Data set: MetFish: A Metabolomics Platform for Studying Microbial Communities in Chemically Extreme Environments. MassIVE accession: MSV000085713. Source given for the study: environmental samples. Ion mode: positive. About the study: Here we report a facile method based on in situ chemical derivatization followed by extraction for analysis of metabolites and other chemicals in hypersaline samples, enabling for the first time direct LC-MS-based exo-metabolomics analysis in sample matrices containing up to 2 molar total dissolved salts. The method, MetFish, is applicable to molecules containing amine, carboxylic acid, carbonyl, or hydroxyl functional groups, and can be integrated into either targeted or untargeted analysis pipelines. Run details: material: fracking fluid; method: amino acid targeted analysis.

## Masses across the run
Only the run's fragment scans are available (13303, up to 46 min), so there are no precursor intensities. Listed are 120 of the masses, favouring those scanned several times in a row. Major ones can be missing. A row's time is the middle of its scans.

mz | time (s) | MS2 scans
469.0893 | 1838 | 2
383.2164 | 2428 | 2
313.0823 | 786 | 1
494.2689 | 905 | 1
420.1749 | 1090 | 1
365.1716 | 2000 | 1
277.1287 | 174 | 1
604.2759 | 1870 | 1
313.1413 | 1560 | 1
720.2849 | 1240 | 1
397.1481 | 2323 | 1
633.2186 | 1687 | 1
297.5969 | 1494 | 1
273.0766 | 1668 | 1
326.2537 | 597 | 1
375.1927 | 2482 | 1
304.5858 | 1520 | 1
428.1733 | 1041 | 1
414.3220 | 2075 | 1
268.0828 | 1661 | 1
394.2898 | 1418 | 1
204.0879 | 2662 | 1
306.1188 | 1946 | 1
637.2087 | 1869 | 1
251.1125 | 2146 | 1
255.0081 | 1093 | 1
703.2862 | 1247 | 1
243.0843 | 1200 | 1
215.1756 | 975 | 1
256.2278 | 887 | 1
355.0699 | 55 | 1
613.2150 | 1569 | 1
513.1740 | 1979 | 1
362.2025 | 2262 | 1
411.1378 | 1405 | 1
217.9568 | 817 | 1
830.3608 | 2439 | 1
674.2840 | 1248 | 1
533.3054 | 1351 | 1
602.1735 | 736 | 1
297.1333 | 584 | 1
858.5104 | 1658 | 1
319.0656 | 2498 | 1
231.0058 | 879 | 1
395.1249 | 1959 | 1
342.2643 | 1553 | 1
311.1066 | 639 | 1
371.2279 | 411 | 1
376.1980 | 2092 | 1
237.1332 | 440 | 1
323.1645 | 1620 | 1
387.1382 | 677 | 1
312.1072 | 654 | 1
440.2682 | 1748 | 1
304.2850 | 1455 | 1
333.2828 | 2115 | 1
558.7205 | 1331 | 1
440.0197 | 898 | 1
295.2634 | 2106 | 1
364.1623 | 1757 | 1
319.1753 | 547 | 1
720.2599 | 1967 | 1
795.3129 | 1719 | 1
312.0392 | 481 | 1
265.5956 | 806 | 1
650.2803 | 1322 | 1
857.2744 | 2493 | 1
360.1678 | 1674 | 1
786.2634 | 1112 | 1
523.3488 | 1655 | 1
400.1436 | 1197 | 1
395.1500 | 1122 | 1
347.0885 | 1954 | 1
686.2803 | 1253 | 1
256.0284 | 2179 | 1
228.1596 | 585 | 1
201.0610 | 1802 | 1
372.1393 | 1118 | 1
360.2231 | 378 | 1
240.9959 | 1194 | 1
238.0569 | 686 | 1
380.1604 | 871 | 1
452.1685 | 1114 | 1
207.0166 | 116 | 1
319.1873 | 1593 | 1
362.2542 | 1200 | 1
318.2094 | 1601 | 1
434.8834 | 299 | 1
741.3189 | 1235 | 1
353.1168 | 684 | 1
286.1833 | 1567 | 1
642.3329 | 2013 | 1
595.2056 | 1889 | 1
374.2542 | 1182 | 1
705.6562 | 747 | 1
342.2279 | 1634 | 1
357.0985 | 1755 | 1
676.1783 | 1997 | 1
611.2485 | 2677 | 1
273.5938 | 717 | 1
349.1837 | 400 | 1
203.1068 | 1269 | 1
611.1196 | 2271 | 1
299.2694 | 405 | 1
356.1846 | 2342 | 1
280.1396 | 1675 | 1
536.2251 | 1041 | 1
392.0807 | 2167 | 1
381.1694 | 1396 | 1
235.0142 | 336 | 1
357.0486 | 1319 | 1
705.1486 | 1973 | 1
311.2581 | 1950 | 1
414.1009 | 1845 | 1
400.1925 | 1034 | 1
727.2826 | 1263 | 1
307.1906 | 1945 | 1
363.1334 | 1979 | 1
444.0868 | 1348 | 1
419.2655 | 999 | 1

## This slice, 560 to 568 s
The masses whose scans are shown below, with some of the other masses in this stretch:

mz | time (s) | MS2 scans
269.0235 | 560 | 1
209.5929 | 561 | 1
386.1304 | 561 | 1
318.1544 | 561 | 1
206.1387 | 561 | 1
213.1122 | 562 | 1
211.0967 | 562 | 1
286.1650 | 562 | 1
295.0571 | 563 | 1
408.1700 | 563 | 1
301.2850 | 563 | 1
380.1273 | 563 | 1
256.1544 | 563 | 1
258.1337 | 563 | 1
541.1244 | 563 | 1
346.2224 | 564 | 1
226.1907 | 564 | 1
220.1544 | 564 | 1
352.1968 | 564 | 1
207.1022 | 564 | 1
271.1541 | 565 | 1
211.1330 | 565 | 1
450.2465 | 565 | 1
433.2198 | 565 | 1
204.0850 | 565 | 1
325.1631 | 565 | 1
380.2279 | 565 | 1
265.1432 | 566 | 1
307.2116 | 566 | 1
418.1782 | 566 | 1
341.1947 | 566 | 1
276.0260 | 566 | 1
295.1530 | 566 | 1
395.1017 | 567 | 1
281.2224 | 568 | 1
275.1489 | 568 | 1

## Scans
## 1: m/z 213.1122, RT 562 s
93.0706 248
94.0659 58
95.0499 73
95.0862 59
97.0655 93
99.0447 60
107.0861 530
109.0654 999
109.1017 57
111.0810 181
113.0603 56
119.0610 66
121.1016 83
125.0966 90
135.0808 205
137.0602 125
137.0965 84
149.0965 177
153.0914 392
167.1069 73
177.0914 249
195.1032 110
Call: Composition C11H17O4+; not identified further.
Peak assignments:
- 93.0706 C7H9+
- 95.0499 C6H7O+
- 95.0862 C7H11+
- 97.0655 C6H9O+
- 99.0447 C5H7O2+
- 107.0861 C8H11+
- 109.0654 C7H9O+
- 109.1017 C8H13+
- 111.0810 C7H11O+
- 113.0603 C6H9O2+
- 121.1016 C9H13+
- 125.0966 C8H13O+
- 135.0808 C9H11O+
- 137.0602 C8H9O2+
- 137.0965 C9H13O+
- 149.0965 C10H13O+
- 153.0914 C9H13O2+
- 167.1069 C10H15O2+
- 177.0914 C11H13O2+
- 195.1032 C11H15O3+

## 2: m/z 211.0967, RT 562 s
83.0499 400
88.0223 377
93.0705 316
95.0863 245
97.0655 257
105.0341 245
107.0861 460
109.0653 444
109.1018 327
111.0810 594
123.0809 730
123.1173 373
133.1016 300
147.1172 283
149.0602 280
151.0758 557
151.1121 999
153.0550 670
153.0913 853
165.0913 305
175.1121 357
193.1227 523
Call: Composition C11H15O4+; not identified further.
Peak assignments:
- 83.0499 C5H7O+
- 93.0705 C7H9+
- 95.0863 C7H11+
- 97.0655 C6H9O+
- 105.0341 C7H5O+
- 107.0861 C8H11+
- 109.0653 C7H9O+
- 109.1018 C8H13+
- 111.0810 C7H11O+
- 123.0809 C8H11O+
- 123.1173 C9H15+
- 133.1016 C10H13+
- 149.0602 C9H9O2+
- 151.0758 C9H11O2+
- 153.0550 C8H9O3+
- 153.0913 C9H13O2+
- 165.0913 C10H13O2+

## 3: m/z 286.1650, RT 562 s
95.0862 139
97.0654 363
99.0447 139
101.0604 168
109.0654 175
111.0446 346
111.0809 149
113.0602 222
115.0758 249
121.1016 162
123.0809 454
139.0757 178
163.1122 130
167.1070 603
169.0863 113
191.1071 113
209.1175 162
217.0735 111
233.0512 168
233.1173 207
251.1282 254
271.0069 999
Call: Ion C14H24NO5+, likely [M+NH4]+ of C14H20O5; structure open.
Peak assignments:
- 95.0862 C7H11+
- 97.0654 C6H9O+
- 99.0447 C5H7O2+
- 101.0604 C5H9O2+
- 109.0654 C7H9O+
- 111.0446 C6H7O2+
- 111.0809 C7H11O+
- 113.0602 C6H9O2+
- 115.0758 C6H11O2+
- 121.1016 C9H13+
- 123.0809 C8H11O+
- 139.0757 C8H11O2+
- 163.1122 C11H15O+
- 167.1070 C10H15O2+
- 169.0863 C9H13O3+
- 191.1071 C12H15O2+
- 209.1175 C12H17O3+
- 251.1282 C14H19O4+

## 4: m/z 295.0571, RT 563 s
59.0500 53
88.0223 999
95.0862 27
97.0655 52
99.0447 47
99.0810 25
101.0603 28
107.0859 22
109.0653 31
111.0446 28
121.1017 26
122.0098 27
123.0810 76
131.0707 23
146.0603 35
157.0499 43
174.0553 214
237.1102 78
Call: Ion C13H15N2O2S2+, likely [M+H]+ of C13H14N2O2S2; structure open.
Peak assignments:
- 59.0500 C3H7O+
- 88.0223 C3H6NS+
- 97.0655 C6H9O+
- 99.0447 C5H7O2+
- 123.0810 C8H11O+
- 174.0553 C10H8NO2+

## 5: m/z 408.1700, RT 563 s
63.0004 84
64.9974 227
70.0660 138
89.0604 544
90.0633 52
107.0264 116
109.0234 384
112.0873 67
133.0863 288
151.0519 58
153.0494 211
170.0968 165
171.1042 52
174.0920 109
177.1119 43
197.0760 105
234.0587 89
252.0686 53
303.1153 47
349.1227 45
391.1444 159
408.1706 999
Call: Likely CN(C)c1cccc2c(S(=O)(=O)NC(CCCNC(=N)N)C(=O)O)cccc12 (C18H25N5O4S, [M+H]+).
Structure candidates for C18H25N5O4S [M+H]+, most likely first:
- CN(C)c1cccc2c(S(=O)(=O)NC(CCCNC(=N)N)C(=O)O)cccc12, p=83%
- other, p=17%
Peak assignments:
- 70.0660 C4H8N+
- 112.0873 C5H10N3+
- 151.0519 C7H7N2O2+
- 153.0494 C7H9N2S+
- 197.0760 C9H13N2OS+
- 234.0587 C12H12NO2S+ from *S(=O)(=O)c1cccc2c(N(C)C)cccc12
- 349.1227 C17H21N2O4S+ from *CCCC(NS(=O)(=O)c1cccc2c(N(C)C)cccc12)C(=O)O
- 391.1444 C18H23N4O4S+
- 408.1706 precursor

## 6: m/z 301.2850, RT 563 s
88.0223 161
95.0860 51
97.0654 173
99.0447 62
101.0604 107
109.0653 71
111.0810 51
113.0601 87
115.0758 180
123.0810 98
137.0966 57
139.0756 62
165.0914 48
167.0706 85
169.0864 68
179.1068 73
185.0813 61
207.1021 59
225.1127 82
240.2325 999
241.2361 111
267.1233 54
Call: Tentative composition C17H37N2O2+.
Structure candidates for C17H36N2O2 [M+H]+, most likely first:
- lauramidopropyl dimethylamine oxide, CCCCCCCCCCCC(=O)NCCC[N+](C)(C)[O-], p=41%
- other, p=59%
Peak assignments:
- 95.0860 C7H11+
- 97.0654 C6H9O+
- 99.0447 C5H7O2+
- 101.0604 C5H9O2+
- 109.0653 C7H9O+
- 111.0810 C7H11O+
- 113.0601 C6H9O2+
- 115.0758 C6H11O2+
- 123.0810 C8H11O+
- 137.0966 C9H13O+
- 139.0756 C8H11O2+
- 240.2325 C15H30NO+

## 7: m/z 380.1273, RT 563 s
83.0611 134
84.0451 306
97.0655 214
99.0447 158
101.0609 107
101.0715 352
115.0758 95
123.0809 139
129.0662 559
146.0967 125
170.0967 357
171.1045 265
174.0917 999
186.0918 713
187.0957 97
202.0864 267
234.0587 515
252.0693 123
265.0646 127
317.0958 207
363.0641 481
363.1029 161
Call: [M+H]+ of C17H21N3O5S; a weak lead is CN(C)c1cccc2c(S(=O)(=O)NC(CCC(N)=O)C(=O)O)cccc12 or something close to it. Likely class: Carboxylic acids and derivatives.
Peak assignments:
- 83.0611 C4H7N2+
- 84.0451 C4H6NO+
- 97.0655 C6H9O+
- 99.0447 C5H7O2+
- 101.0609 C5H9O2+
- 101.0715 C4H9N2O+
- 115.0758 C6H11O2+
- 123.0809 C8H11O+
- 129.0662 C5H9N2O2+
- 146.0967 C10H12N+
- 186.0918 C12H12NO+
- 202.0864 C12H12NO2+
- 234.0587 C12H12NO2S+
- 252.0693 C12H14NO3S+
- 265.0646 C12H13N2O3S+
- 317.0958 C16H17N2O3S+
- 363.1029 C17H19N2O5S+

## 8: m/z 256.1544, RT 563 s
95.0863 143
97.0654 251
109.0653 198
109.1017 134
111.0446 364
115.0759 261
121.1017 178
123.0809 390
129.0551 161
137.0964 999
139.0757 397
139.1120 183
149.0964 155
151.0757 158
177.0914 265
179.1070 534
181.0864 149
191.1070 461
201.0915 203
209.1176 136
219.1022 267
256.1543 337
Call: Tentative composition C13H22NO4+.
Peak assignments:
- 95.0863 C7H11+
- 97.0654 C6H9O+
- 109.0653 C7H9O+
- 109.1017 C8H13+
- 111.0446 C6H7O2+
- 115.0759 C6H11O2+
- 121.1017 C9H13+
- 123.0809 C8H11O+
- 129.0551 C6H9O3+
- 137.0964 C9H13O+
- 139.0757 C8H11O2+
- 139.1120 C9H15O+
- 149.0964 C10H13O+
- 151.0757 C9H11O2+
- 177.0914 C11H13O2+
- 179.1070 C11H15O2+
- 181.0864 C10H13O3+
- 191.1070 C12H15O2+
- 209.1176 C12H17O3+
- 256.1543 precursor

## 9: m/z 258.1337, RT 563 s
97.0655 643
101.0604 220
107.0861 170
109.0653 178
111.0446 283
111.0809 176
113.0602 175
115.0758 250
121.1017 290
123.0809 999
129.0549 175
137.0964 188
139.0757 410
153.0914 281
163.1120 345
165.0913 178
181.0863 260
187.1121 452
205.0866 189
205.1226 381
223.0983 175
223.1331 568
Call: Tentative composition C12H20NO5+. Another ion of the same compound would help confirm this.
Peak assignments:
- 97.0655 C6H9O+
- 101.0604 C5H9O2+
- 107.0861 C8H11+
- 109.0653 C7H9O+
- 111.0446 C6H7O2+
- 111.0809 C7H11O+
- 113.0602 C6H9O2+
- 115.0758 C6H11O2+
- 121.1017 C9H13+
- 123.0809 C8H11O+
- 129.0549 C6H9O3+
- 137.0964 C9H13O+
- 139.0757 C8H11O2+
- 153.0914 C9H13O2+
- 163.1120 C11H15O+
- 165.0913 C10H13O2+
- 181.0863 C10H13O3+
- 205.0866 C12H13O3+
- 223.0983 C12H15O4+

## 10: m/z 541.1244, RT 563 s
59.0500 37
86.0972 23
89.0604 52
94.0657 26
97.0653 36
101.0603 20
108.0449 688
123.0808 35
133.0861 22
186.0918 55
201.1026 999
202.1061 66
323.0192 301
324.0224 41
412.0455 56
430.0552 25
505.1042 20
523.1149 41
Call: Fragments with one fitting formula: 108.0449 C6H6NO+, 89.0604 C4H9O2+. Formula candidates: C21H25N4O11S+, score 0.34. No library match.

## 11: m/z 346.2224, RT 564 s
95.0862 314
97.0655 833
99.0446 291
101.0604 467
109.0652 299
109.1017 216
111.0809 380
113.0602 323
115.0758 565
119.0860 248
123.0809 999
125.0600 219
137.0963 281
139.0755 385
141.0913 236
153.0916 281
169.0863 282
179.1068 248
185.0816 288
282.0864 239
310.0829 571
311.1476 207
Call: Ion C17H32NO6+, likely [M+NH4]+ of C17H28O6; structure open.
Peak assignments:
- 95.0862 C7H11+
- 97.0655 C6H9O+
- 99.0446 C5H7O2+
- 101.0604 C5H9O2+
- 109.0652 C7H9O+
- 109.1017 C8H13+
- 111.0809 C7H11O+
- 113.0602 C6H9O2+
- 115.0758 C6H11O2+
- 119.0860 C9H11+
- 123.0809 C8H11O+
- 125.0600 C7H9O2+
- 137.0963 C9H13O+
- 139.0755 C8H11O2+
- 141.0913 C8H13O2+
- 153.0916 C9H13O2+
- 169.0863 C9H13O3+
- 179.1068 C11H15O2+
- 185.0816 C9H13O4+

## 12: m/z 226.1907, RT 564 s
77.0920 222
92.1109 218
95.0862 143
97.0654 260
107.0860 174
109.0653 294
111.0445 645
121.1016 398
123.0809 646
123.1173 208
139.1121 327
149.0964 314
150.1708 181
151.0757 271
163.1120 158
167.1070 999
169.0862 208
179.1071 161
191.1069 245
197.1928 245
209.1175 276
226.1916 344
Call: Fragments with one fitting formula: 123.1173 C9H15+, 123.0809 C8H11O+, 121.1016 C9H13+, 109.0653 C7H9O+, 107.0860 C8H11+, 97.0654 C6H9O+, 95.0862 C7H11+. Formula: undetermined. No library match.

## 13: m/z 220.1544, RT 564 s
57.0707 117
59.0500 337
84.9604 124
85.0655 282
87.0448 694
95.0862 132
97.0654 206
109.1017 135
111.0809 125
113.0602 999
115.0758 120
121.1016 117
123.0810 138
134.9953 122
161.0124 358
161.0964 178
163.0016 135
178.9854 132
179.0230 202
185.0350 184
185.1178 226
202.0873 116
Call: Tentative composition C10H22NO4+.
Peak assignments:
- 57.0707 C4H9+
- 59.0500 C3H7O+
- 85.0655 C5H9O+
- 87.0448 C4H7O2+
- 95.0862 C7H11+
- 97.0654 C6H9O+
- 109.1017 C8H13+
- 111.0809 C7H11O+
- 113.0602 C6H9O2+
- 115.0758 C6H11O2+
- 121.1016 C9H13+
- 123.0810 C8H11O+
- 185.1178 C10H17O3+

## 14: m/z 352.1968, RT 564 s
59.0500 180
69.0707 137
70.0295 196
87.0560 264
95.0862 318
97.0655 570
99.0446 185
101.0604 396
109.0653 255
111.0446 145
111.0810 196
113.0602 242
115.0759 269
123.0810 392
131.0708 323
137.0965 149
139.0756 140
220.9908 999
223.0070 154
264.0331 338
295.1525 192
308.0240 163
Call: Tentative composition C15H30NO8+. The call may need more than this one scan.
Peak assignments:
- 59.0500 C3H7O+
- 69.0707 C5H9+
- 70.0295 C3H4NO+
- 95.0862 C7H11+
- 97.0655 C6H9O+
- 99.0446 C5H7O2+
- 101.0604 C5H9O2+
- 109.0653 C7H9O+
- 111.0446 C6H7O2+
- 111.0810 C7H11O+
- 113.0602 C6H9O2+
- 115.0759 C6H11O2+
- 123.0810 C8H11O+
- 131.0708 C6H11O3+
- 137.0965 C9H13O+
- 139.0756 C8H11O2+

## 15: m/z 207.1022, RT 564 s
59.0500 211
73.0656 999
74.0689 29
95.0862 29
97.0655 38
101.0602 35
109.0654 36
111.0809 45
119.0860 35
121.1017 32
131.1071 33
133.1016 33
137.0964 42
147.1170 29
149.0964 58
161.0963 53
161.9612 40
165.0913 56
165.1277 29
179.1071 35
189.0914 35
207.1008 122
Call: Composition C12H15O3+; not identified further.
Peak assignments:
- 59.0500 C3H7O+
- 73.0656 C4H9O+
- 111.0809 C7H11O+
- 137.0964 C9H13O+
- 149.0964 C10H13O+
- 161.0963 C11H13O+
- 165.0913 C10H13O2+
- 207.1008 precursor

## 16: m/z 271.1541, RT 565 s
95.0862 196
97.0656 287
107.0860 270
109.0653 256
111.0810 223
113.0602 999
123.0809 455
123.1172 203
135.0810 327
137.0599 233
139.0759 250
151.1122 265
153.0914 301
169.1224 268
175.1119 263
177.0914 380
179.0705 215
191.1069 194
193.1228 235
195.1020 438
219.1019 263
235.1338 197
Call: Ion C14H23O5+, likely [M+H]+ of C14H22O5; structure open.
Peak assignments:
- 95.0862 C7H11+
- 97.0656 C6H9O+
- 107.0860 C8H11+
- 109.0653 C7H9O+
- 111.0810 C7H11O+
- 113.0602 C6H9O2+
- 123.0809 C8H11O+
- 123.1172 C9H15+
- 135.0810 C9H11O+
- 137.0599 C8H9O2+
- 139.0759 C8H11O2+
- 151.1122 C10H15O+
- 153.0914 C9H13O2+
- 169.1224 C10H17O2+
- 175.1119 C12H15O+
- 177.0914 C11H13O2+
- 191.1069 C12H15O2+
- 193.1228 C12H17O2+
- 195.1020 C11H15O3+
- 219.1019 C13H15O3+
- 235.1338 C14H19O3+

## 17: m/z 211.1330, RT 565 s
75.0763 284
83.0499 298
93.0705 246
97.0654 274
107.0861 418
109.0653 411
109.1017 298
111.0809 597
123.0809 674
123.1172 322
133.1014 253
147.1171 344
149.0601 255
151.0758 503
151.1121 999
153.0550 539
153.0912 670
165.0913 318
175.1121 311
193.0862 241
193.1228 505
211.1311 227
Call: Composition C12H19O3+; not identified further.
Peak assignments:
- 83.0499 C5H7O+
- 93.0705 C7H9+
- 97.0654 C6H9O+
- 107.0861 C8H11+
- 109.0653 C7H9O+
- 109.1017 C8H13+
- 111.0809 C7H11O+
- 123.0809 C8H11O+
- 123.1172 C9H15+
- 133.1014 C10H13+
- 147.1171 C11H15+
- 149.0601 C9H9O2+
- 151.0758 C9H11O2+
- 151.1121 C10H15O+
- 153.0550 C8H9O3+
- 153.0912 C9H13O2+
- 165.0913 C10H13O2+
- 175.1121 C12H15O+
- 193.1228 C12H17O2+

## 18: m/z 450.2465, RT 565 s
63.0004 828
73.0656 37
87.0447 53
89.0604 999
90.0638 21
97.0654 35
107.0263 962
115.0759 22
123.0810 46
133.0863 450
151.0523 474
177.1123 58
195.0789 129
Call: [M+NH4]+ of C18H37ClO9; best candidate, uncertain: OCCOCCOCCOCCOCCOCCOCCOCCOCCCl.
Structure candidates for C18H37ClO9 [M+NH4]+, most likely first:
- OCCOCCOCCOCCOCCOCCOCCOCCOCCCl, p=67%
- other, p=33%
Peak assignments:
- 63.0004 C2H4Cl+
- 87.0447 C4H7O2+
- 89.0604 C4H9O2+
- 107.0263 C4H8ClO+
- 123.0810 C8H11O+
- 133.0863 C6H13O3+
- 151.0523 C6H12ClO2+
- 177.1123 C8H17O4+
- 195.0789 C8H16ClO3+

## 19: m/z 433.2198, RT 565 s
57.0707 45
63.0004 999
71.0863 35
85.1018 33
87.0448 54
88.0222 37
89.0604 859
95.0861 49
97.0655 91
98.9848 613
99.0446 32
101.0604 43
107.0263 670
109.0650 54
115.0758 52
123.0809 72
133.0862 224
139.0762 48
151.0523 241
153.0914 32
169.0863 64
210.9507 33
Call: Comes out with scan 18, and together they fit one molecule, C18H37ClO9, as [M+NH4]+ there and [M+H]+ here. That would make the ion C18H38ClO9+.
Structure candidates for C18H37ClO9 [M+H]+, most likely first:
- OCCOCCOCCOCCOCCOCCOCCOCCOCCCl, p=46%
- other, p=54%
Peak assignments:
- 57.0707 C4H9+
- 63.0004 C2H4Cl+
- 87.0448 C4H7O2+
- 89.0604 C4H9O2+
- 95.0861 C7H11+
- 97.0655 C6H9O+
- 98.9848 CH4ClO3+
- 101.0604 C5H9O2+
- 107.0263 C4H8ClO+
- 109.0650 C7H9O+
- 115.0758 C6H11O2+
- 123.0809 C8H11O+
- 133.0862 C6H13O3+
- 139.0762 C8H11O2+
- 151.0523 C6H12ClO2+
- 169.0863 C9H13O3+

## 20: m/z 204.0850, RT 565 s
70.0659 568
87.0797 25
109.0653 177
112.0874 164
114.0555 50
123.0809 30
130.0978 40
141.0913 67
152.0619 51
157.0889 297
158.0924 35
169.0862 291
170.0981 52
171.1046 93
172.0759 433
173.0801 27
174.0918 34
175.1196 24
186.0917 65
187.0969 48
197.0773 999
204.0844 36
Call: Fragments with one fitting formula: 112.0874 C5H10N3+. Formula: undetermined. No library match.

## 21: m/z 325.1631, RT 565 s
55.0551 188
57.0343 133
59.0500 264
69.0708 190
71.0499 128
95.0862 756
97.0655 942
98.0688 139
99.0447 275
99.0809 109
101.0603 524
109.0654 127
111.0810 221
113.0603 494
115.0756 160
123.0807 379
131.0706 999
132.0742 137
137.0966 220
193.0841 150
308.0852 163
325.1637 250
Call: Fragments with one fitting formula: 137.0966 C9H13O+, 113.0603 C6H9O2+, 111.0810 C7H11O+, 109.0654 C7H9O+, 101.0603 C5H9O2+, 99.0809 C6H11O+, 99.0447 C5H7O2+, 97.0655 C6H9O+, 95.0862 C7H11+, 71.0499 C4H7O+, 69.0708 C5H9+, 59.0500 C3H7O+, 57.0343 C3H5O+, 55.0551 C4H7+. Formula: undetermined. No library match.

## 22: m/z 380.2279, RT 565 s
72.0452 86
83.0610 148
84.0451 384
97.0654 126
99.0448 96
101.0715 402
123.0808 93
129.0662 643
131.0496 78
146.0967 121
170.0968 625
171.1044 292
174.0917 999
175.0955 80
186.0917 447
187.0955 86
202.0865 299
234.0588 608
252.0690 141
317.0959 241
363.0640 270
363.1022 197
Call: Fragments with one fitting formula: 146.0967 C10H12N+, 129.0662 C5H9N2O2+, 123.0808 C8H11O+, 101.0715 C4H9N2O+, 99.0448 C5H7O2+, 97.0654 C6H9O+, 84.0451 C4H6NO+, 83.0610 C4H7N2+, 72.0452 C3H6NO+. Formula: undetermined. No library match.

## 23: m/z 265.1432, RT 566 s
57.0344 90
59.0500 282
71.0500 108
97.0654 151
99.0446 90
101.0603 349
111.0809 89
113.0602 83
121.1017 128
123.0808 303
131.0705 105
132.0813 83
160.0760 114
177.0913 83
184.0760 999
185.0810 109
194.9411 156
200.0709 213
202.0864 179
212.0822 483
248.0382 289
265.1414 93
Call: Fragments with one fitting formula: 132.0813 C9H10N+, 121.1017 C9H13+, 113.0602 C6H9O2+, 111.0809 C7H11O+, 101.0603 C5H9O2+, 99.0446 C5H7O2+, 97.0654 C6H9O+, 71.0500 C4H7O+, 59.0500 C3H7O+, 57.0344 C3H5O+. Formula: undetermined. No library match.

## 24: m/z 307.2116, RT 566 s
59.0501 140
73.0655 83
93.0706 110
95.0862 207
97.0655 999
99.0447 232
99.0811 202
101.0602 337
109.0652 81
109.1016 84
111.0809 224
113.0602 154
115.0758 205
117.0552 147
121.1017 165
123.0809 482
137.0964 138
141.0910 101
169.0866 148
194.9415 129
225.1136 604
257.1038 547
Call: Tentative composition C15H31O6+.
Peak assignments:
- 59.0501 C3H7O+
- 73.0655 C4H9O+
- 93.0706 C7H9+
- 95.0862 C7H11+
- 97.0655 C6H9O+
- 99.0447 C5H7O2+
- 99.0811 C6H11O+
- 101.0602 C5H9O2+
- 109.0652 C7H9O+
- 109.1016 C8H13+
- 111.0809 C7H11O+
- 113.0602 C6H9O2+
- 115.0758 C6H11O2+
- 117.0552 C5H9O3+
- 121.1017 C9H13+
- 123.0809 C8H11O+
- 137.0964 C9H13O+
- 141.0910 C8H13O2+

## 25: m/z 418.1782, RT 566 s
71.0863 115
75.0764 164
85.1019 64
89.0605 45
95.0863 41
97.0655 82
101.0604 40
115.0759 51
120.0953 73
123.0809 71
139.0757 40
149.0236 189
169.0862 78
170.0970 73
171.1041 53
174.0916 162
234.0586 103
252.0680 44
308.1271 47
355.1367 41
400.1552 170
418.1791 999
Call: Fragments with one fitting formula: 123.0809 C8H11O+, 115.0759 C6H11O2+, 101.0604 C5H9O2+, 97.0655 C6H9O+, 95.0863 C7H11+, 89.0605 C4H9O2+, 85.1019 C6H13+, 71.0863 C5H11+. Formula: undetermined. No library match.

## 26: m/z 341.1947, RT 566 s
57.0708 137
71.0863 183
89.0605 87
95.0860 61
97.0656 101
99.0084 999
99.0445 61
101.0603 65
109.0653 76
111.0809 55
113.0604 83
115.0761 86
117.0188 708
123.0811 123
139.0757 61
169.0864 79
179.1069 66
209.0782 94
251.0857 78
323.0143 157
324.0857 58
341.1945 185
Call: Fragments with one fitting formula: 123.0811 C8H11O+, 115.0761 C6H11O2+, 113.0604 C6H9O2+, 111.0809 C7H11O+, 109.0653 C7H9O+, 101.0603 C5H9O2+, 99.0445 C5H7O2+, 99.0084 C4H3O3+, 97.0656 C6H9O+, 95.0860 C7H11+, 89.0605 C4H9O2+, 71.0863 C5H11+, 57.0708 C4H9+. Formula: undetermined. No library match.

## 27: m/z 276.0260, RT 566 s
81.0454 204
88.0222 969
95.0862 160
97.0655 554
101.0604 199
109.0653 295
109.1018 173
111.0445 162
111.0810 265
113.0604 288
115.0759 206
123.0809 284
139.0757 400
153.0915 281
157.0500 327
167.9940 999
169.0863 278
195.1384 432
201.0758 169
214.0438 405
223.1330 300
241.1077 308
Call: Fragments with one fitting formula: 123.0809 C8H11O+, 113.0604 C6H9O2+, 111.0810 C7H11O+, 111.0445 C6H7O2+, 109.0653 C7H9O+, 101.0604 C5H9O2+, 97.0655 C6H9O+, 95.0862 C7H11+. Formula: undetermined. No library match.

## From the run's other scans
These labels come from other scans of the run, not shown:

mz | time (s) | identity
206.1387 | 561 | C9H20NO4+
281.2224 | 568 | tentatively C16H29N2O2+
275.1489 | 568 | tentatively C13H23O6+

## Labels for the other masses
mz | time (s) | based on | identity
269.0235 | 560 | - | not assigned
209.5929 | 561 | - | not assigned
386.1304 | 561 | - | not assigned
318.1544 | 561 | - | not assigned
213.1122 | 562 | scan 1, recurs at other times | C11H17O4+ (perhaps background, or a peak's tail)
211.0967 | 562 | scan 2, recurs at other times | C11H15O4+ (perhaps background, or a peak's tail)
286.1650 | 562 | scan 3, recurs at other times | probably C14H20O5 [M+NH4]+ (perhaps background, or a peak's tail)
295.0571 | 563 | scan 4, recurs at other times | probably C13H14N2O2S2 [M+H]+ (perhaps background, or a peak's tail)
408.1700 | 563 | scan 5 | likely CN(C)c1cccc2c(S(=O)(=O)NC(CCCNC(=N)N)C(=O)O)cccc12, C18H25N5O4S [M+H]+
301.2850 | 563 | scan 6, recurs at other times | tentatively C17H37N2O2+ (perhaps background, or a peak's tail)
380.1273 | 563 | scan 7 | tentatively CN(C)c1cccc2c(S(=O)(=O)NC(CCC(N)=O)C(=O)O)cccc12 or an isomer, C17H21N3O5S [M+H]+
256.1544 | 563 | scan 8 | tentatively C13H22NO4+
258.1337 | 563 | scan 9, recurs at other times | tentatively C12H20NO5+ (perhaps background, or a peak's tail)
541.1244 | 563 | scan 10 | not assigned
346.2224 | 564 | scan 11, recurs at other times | probably C17H28O6 [M+NH4]+ (perhaps background, or a peak's tail)
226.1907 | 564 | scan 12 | not assigned
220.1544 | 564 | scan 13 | tentatively C10H22NO4+
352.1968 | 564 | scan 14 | tentatively C15H30NO8+
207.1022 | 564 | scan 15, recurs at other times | C12H15O3+ (perhaps background, or a peak's tail)
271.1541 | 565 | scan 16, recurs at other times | probably C14H22O5 [M+H]+ (perhaps background, or a peak's tail)
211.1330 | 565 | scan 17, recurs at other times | C12H19O3+ (perhaps background, or a peak's tail)
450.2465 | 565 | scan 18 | tentatively OCCOCCOCCOCCOCCOCCOCCOCCOCCCl, C18H37ClO9 [M+NH4]+, usually a lab contaminant
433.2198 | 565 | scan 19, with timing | probably [M+H]+ of the molecule that gives 450.2465 (tentatively OCCOCCOCCOCCOCCOCCOCCOCCOCCCl), usually a lab contaminant
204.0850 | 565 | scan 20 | not assigned
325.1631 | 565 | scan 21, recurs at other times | not assigned (perhaps background, or a peak's tail)
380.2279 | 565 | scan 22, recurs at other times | not assigned (perhaps background, or a peak's tail)
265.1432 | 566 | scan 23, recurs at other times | not assigned (perhaps background, or a peak's tail)
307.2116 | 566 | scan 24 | tentatively C15H31O6+
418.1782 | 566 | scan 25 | not assigned
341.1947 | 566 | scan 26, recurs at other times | not assigned (perhaps background, or a peak's tail)
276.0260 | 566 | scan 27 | not assigned
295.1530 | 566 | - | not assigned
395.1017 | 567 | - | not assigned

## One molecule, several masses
- At 565 s, 2 masses probably come from one molecule, tentatively OCCOCCOCCOCCOCCOCCOCCOCCOCCCl (C18H37ClO9), usually a lab contaminant: 450.2465 [M+NH4]+ and 433.2198 [M+H]+.